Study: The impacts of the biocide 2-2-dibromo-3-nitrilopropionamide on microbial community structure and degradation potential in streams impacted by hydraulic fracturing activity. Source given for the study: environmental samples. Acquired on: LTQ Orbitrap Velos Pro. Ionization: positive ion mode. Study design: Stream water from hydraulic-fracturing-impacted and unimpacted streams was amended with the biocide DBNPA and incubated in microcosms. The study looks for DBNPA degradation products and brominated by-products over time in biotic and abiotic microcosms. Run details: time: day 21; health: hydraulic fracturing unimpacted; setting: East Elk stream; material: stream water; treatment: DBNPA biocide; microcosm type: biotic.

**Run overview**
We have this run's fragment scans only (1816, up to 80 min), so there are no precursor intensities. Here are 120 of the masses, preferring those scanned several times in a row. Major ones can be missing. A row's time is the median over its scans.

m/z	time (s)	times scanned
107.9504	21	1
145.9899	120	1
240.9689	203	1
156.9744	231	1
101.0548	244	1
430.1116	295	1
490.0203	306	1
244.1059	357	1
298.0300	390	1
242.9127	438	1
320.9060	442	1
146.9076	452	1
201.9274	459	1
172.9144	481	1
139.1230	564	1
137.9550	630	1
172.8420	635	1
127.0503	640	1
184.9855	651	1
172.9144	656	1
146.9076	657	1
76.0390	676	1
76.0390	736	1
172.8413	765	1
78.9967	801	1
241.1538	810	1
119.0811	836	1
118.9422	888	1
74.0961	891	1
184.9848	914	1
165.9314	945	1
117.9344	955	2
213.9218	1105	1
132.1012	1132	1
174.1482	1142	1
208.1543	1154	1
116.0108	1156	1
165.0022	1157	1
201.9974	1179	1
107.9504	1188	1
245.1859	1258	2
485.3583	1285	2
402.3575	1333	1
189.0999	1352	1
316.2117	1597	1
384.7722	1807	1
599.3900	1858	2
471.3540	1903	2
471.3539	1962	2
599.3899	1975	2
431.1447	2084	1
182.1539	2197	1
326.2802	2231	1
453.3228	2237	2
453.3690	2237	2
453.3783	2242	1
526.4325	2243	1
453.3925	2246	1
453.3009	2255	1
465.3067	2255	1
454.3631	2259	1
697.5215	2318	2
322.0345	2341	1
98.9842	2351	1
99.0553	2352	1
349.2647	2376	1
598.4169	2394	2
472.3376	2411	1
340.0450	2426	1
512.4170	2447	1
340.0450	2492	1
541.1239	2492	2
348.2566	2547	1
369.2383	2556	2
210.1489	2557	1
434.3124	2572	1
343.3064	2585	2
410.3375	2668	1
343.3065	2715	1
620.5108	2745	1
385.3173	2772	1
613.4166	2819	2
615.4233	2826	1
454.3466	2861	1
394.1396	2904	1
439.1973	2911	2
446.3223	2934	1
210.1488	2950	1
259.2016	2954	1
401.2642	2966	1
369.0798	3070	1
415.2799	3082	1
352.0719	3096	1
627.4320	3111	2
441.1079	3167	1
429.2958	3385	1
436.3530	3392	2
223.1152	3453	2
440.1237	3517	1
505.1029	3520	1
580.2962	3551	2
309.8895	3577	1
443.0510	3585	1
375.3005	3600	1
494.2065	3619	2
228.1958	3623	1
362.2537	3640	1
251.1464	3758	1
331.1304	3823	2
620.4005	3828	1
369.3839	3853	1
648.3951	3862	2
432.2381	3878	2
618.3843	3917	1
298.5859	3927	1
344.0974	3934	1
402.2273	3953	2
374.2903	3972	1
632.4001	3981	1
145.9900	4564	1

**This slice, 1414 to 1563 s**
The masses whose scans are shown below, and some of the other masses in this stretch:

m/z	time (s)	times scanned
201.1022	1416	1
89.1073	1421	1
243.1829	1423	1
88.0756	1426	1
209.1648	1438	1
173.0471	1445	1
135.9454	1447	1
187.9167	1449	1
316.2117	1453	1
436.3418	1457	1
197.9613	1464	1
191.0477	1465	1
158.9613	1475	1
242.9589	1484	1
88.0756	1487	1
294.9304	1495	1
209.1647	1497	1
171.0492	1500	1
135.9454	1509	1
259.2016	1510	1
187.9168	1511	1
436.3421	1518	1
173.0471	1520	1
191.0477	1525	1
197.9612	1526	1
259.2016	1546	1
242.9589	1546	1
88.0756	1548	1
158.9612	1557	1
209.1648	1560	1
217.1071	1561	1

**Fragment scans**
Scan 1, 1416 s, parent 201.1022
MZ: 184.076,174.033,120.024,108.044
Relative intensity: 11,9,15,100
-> 4,4`-Oxydianiline, Nc1ccc(Oc2ccc(N)cc2)cc1; C12H12N2O, [M+H]+. No standard was run.
Structure candidates for C12H12N2O [M+H]+, most likely first:
4,4`-Oxydianiline, Nc1ccc(Oc2ccc(N)cc2)cc1 93%
other 7%
Annotated peaks:
108.044 C6H6NO+ (C6H7N lost)
184.076 C12H10NO+ (NH3 lost)

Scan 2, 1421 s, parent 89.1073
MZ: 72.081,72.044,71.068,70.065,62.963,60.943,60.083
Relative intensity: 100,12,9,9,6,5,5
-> C4H13N2+; most likely C4H12N2 as [M+H]+. No structure assigned.
Annotated peaks:
72.081 C4H10N+ (NH3 lost)

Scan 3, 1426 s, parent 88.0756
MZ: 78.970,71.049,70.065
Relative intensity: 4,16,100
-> C4H10NO+; most likely C4H9NO as [M+H]+. No structure assigned.
Structure candidates for C4H9NO [M+H]+, most likely first:
3-iminobutan-2-ol, CC(=N)C(C)O 6%
4-iminobutan-2-ol, CC(O)CC=N 6%
4-iminobutan-1-ol, N=CCCCO 5%
other 83%
Annotated peaks:
70.065 C4H8N+ (H2O lost)
71.049 C4H7O+ (NH3 lost)

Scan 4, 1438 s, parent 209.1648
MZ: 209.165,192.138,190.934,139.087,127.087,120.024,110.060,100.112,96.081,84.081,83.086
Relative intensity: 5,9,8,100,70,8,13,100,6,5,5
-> C12H21N2O+; most likely C12H20N2O as [M+H]+. No structure assigned.
Annotated peaks:
83.086 C6H11+ (C6H10N2O lost)
84.081 C5H10N+ (C7H11NO lost)
96.081 C6H10N+ (C6H11NO lost)
100.112 C6H14N+ (C6H7NO lost)
110.060 C6H8NO+ (C6H13N lost)
127.087 C6H11N2O+ (C6H10 lost)
139.087 C7H11N2O+ (C5H10 lost)
192.138 C12H18NO+ (NH3 lost)
209.165 precursor

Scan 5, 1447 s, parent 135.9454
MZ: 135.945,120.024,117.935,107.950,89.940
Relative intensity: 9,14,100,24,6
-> Reads as inorganic or metal-containing ion.

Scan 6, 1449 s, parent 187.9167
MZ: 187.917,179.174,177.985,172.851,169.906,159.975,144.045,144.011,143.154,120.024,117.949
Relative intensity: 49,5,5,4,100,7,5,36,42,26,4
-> Mass differences fit H2O to 169.906.

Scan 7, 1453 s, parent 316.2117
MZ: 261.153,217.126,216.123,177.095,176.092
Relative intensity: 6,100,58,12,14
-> Tentative composition C16H30NO5+. The call may need more than this one scan. Some main peaks are unassigned, so the spectrum may be mixed.

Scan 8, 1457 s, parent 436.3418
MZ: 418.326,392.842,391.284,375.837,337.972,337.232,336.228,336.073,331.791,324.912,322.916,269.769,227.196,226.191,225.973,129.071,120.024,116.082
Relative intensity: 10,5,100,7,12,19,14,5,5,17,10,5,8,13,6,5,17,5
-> Tentative composition C26H46NO4+.
Annotated peaks:
129.071 C10H9+
336.228 C20H32O4+•
391.284 C24H39O4+ (C2H7N lost)

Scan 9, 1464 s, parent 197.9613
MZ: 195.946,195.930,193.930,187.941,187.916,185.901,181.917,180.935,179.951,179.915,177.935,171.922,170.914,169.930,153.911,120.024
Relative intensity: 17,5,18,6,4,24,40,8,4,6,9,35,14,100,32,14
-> Reads as inorganic or metal-containing ion.

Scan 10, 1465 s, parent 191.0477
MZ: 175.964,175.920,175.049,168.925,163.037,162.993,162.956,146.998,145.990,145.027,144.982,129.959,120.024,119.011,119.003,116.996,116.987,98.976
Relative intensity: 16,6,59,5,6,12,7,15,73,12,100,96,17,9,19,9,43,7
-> Reads as metal adduct ion.

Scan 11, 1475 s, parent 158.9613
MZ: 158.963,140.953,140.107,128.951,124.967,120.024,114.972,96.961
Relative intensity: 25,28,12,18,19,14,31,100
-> Reads as inorganic or metal-containing ion.

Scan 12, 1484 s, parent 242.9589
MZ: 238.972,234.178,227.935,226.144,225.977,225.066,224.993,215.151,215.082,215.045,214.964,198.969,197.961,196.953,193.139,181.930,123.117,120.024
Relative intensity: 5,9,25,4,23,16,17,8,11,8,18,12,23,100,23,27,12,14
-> Reads as iron adduct ion (FeC7H7O6+).

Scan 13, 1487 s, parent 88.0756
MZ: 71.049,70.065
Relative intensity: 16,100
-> C4H10NO+; most likely C4H9NO as [M+H]+. No structure assigned.
Structure candidates for C4H9NO [M+H]+, most likely first:
3-amino-2-methylprop-2-en-1-ol, CC(=CN)CO 18%
3-aminobut-3-en-2-ol, C=C(N)C(C)O 12%
2-methylazetidin-2-ol, CC1(O)CCN1 11%
2-(1-Aziridinyl)ethanol, OCCN1CC1 5%
1-iminobutan-2-ol, CCC(O)C=N 4%
other 50%
Annotated peaks:
70.065 C4H8N+ (H2O lost)
71.049 C4H7O+ (NH3 lost)

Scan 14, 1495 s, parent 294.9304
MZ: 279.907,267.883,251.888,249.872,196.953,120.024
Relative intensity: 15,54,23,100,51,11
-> Reads as inorganic or metal-containing ion.

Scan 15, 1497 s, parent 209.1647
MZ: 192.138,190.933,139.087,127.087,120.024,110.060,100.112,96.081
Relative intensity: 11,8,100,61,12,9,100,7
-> C12H21N2O+; most likely C12H20N2O as [M+H]+. No structure assigned.
Annotated peaks:
96.081 C6H10N+ (C6H11NO lost)
100.112 C6H14N+ (C6H7NO lost)
110.060 C6H8NO+ (C6H13N lost)
127.087 C6H11N2O+ (C6H10 lost)
139.087 C7H11N2O+ (C5H10 lost)
192.138 C12H18NO+ (NH3 lost)

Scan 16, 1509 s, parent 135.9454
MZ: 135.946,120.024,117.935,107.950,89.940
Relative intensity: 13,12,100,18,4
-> Reads as inorganic or metal-containing ion.

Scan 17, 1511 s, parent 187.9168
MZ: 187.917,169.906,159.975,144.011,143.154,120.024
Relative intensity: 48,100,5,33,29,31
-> Mass differences fit H2O to 169.906.

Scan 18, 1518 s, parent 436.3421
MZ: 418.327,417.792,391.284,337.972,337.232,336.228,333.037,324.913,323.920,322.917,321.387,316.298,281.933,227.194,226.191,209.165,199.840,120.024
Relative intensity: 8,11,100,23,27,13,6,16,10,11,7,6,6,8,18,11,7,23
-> Tentative composition C26H46NO4+. Some main peaks are unassigned, so the spectrum may be mixed.

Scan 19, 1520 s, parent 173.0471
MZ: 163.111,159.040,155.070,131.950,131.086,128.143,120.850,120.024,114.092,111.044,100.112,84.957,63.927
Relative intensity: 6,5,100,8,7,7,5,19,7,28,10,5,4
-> No confident match or formula.

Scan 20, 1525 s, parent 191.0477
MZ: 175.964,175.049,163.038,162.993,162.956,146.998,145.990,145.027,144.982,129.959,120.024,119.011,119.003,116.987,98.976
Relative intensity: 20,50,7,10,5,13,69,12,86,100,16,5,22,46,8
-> Reads as metal adduct ion.

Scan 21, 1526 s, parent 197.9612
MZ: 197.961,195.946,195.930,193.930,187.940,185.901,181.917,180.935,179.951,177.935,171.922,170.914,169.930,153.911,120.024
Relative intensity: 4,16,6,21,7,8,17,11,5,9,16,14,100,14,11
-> Reads as inorganic or metal-containing ion.

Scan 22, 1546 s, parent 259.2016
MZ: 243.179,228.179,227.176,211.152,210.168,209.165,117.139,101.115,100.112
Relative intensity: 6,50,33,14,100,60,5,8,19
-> C13H27N2O3+; most likely C13H26N2O3 as [M+H]+. No structure assigned. Some main peaks are unassigned, so the spectrum may be mixed.

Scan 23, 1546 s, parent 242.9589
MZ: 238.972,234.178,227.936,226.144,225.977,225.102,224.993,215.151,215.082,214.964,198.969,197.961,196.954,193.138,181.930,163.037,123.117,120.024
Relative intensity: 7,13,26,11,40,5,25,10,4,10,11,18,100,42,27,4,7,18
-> Reads as iron adduct ion (FeC7H7O6+).

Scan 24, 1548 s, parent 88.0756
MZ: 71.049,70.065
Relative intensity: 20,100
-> C4H10NO+; most likely C4H9NO as [M+H]+. No structure assigned.
Structure candidates for C4H9NO [M+H]+, most likely first:
2-methylazetidin-2-ol, CC1(O)CCN1 18%
3-aminobut-3-en-2-ol, C=C(N)C(C)O 14%
3-methylazetidin-2-ol, CC1CNC1O 7%
2-(1-Aziridinyl)ethanol, OCCN1CC1 4%
other 57%
Annotated peaks:
70.065 C4H8N+ (H2O lost)
71.049 C4H7O+ (NH3 lost)

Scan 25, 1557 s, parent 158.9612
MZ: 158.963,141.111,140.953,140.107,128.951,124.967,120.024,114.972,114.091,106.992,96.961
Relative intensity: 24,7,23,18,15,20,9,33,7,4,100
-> Reads as inorganic or metal-containing ion.

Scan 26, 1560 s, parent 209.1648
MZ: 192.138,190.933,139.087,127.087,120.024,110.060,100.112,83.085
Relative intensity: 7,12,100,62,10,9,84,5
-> C12H21N2O+; most likely C12H20N2O as [M+H]+. No structure assigned.
Annotated peaks:
83.085 C6H11+ (C6H10N2O lost)
100.112 C6H14N+ (C6H7NO lost)
110.060 C6H8NO+ (C6H13N lost)
127.087 C6H11N2O+ (C6H10 lost)
139.087 C7H11N2O+ (C5H10 lost)
192.138 C12H18NO+ (NH3 lost)

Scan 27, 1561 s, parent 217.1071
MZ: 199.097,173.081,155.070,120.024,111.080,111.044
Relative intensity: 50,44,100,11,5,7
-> Tentative composition C10H17O5+. The call may need more than this one scan.
Structure candidates, most likely first:
bis(2-hydroxyethyl) hexanedioate, O=C(CCCCC(=O)OCCO)OCCO as [M+H-H2O]+ 10%
Lactone G (AA-DEG), O=C1CCCCC(=O)OCCOCCO1 as [M+H]+ 10%
6-[2-(2-hydroxyethoxy)ethoxy]-6-oxohexanoic acid, O=C(O)CCCCC(=O)OCCOCCO as [M+H-H2O]+ 7%
other 73%
Annotated peaks:
111.044 C6H7O2+ (C4H10O3 lost)
111.080 C7H11O+ (C3H6O4 lost)
155.070 C8H11O3+ (C2H6O2 lost)
173.081 C8H13O4+ (C2H4O lost)
199.097 C10H15O4+ (H2O lost)

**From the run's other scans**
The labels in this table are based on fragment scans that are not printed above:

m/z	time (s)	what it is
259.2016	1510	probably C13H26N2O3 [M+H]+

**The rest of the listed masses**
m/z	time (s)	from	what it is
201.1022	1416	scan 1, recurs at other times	4,4`-Oxydianiline, C12H12N2O [M+H]+, usually a lab contaminant (perhaps background, or a peak's tail)
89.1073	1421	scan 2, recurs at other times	probably C4H12N2 [M+H]+ (perhaps background, or a peak's tail)
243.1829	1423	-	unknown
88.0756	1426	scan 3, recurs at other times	probably C4H9NO [M+H]+ (perhaps background, or a peak's tail)
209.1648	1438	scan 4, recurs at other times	probably C12H20N2O [M+H]+ (perhaps background, or a peak's tail)
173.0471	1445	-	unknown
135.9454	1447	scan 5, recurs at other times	probably an inorganic or metal-containing ion (perhaps background, or a peak's tail)
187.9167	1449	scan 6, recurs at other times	unknown (perhaps background, or a peak's tail)
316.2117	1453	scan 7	tentatively C16H30NO5+ (the spectrum may be mixed)
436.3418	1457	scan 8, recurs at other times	tentatively C26H46NO4+ (perhaps background, or a peak's tail)
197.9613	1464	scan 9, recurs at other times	probably an inorganic or metal-containing ion (perhaps background, or a peak's tail)
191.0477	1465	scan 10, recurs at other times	probably a metal adduct ion (perhaps background, or a peak's tail)
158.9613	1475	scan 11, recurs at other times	probably an inorganic or metal-containing ion (perhaps background, or a peak's tail)
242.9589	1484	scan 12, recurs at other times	probably an iron adduct ion (perhaps background, or a peak's tail)
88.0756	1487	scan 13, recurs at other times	probably C4H9NO [M+H]+ (perhaps background, or a peak's tail)
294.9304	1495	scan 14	probably an inorganic or metal-containing ion
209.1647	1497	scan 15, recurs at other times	probably C12H20N2O [M+H]+ (perhaps background, or a peak's tail)
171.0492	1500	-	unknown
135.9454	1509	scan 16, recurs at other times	probably an inorganic or metal-containing ion (perhaps background, or a peak's tail)
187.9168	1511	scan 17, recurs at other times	unknown (perhaps background, or a peak's tail)
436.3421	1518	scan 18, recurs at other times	tentatively C26H46NO4+ (the spectrum may be mixed) (perhaps background, or a peak's tail)
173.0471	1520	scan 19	unknown
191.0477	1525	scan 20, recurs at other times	probably a metal adduct ion (perhaps background, or a peak's tail)
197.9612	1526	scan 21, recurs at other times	probably an inorganic or metal-containing ion (perhaps background, or a peak's tail)
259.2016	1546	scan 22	probably C13H26N2O3 [M+H]+ (the spectrum may be mixed)
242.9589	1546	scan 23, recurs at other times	probably an iron adduct ion (perhaps background, or a peak's tail)
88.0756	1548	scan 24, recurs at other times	probably C4H9NO [M+H]+ (perhaps background, or a peak's tail)
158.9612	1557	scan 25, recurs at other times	probably an inorganic or metal-containing ion (perhaps background, or a peak's tail)
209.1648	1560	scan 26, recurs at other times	probably C12H20N2O [M+H]+ (perhaps background, or a peak's tail)
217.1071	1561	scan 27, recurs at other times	tentatively C10H17O5+ (perhaps background, or a peak's tail)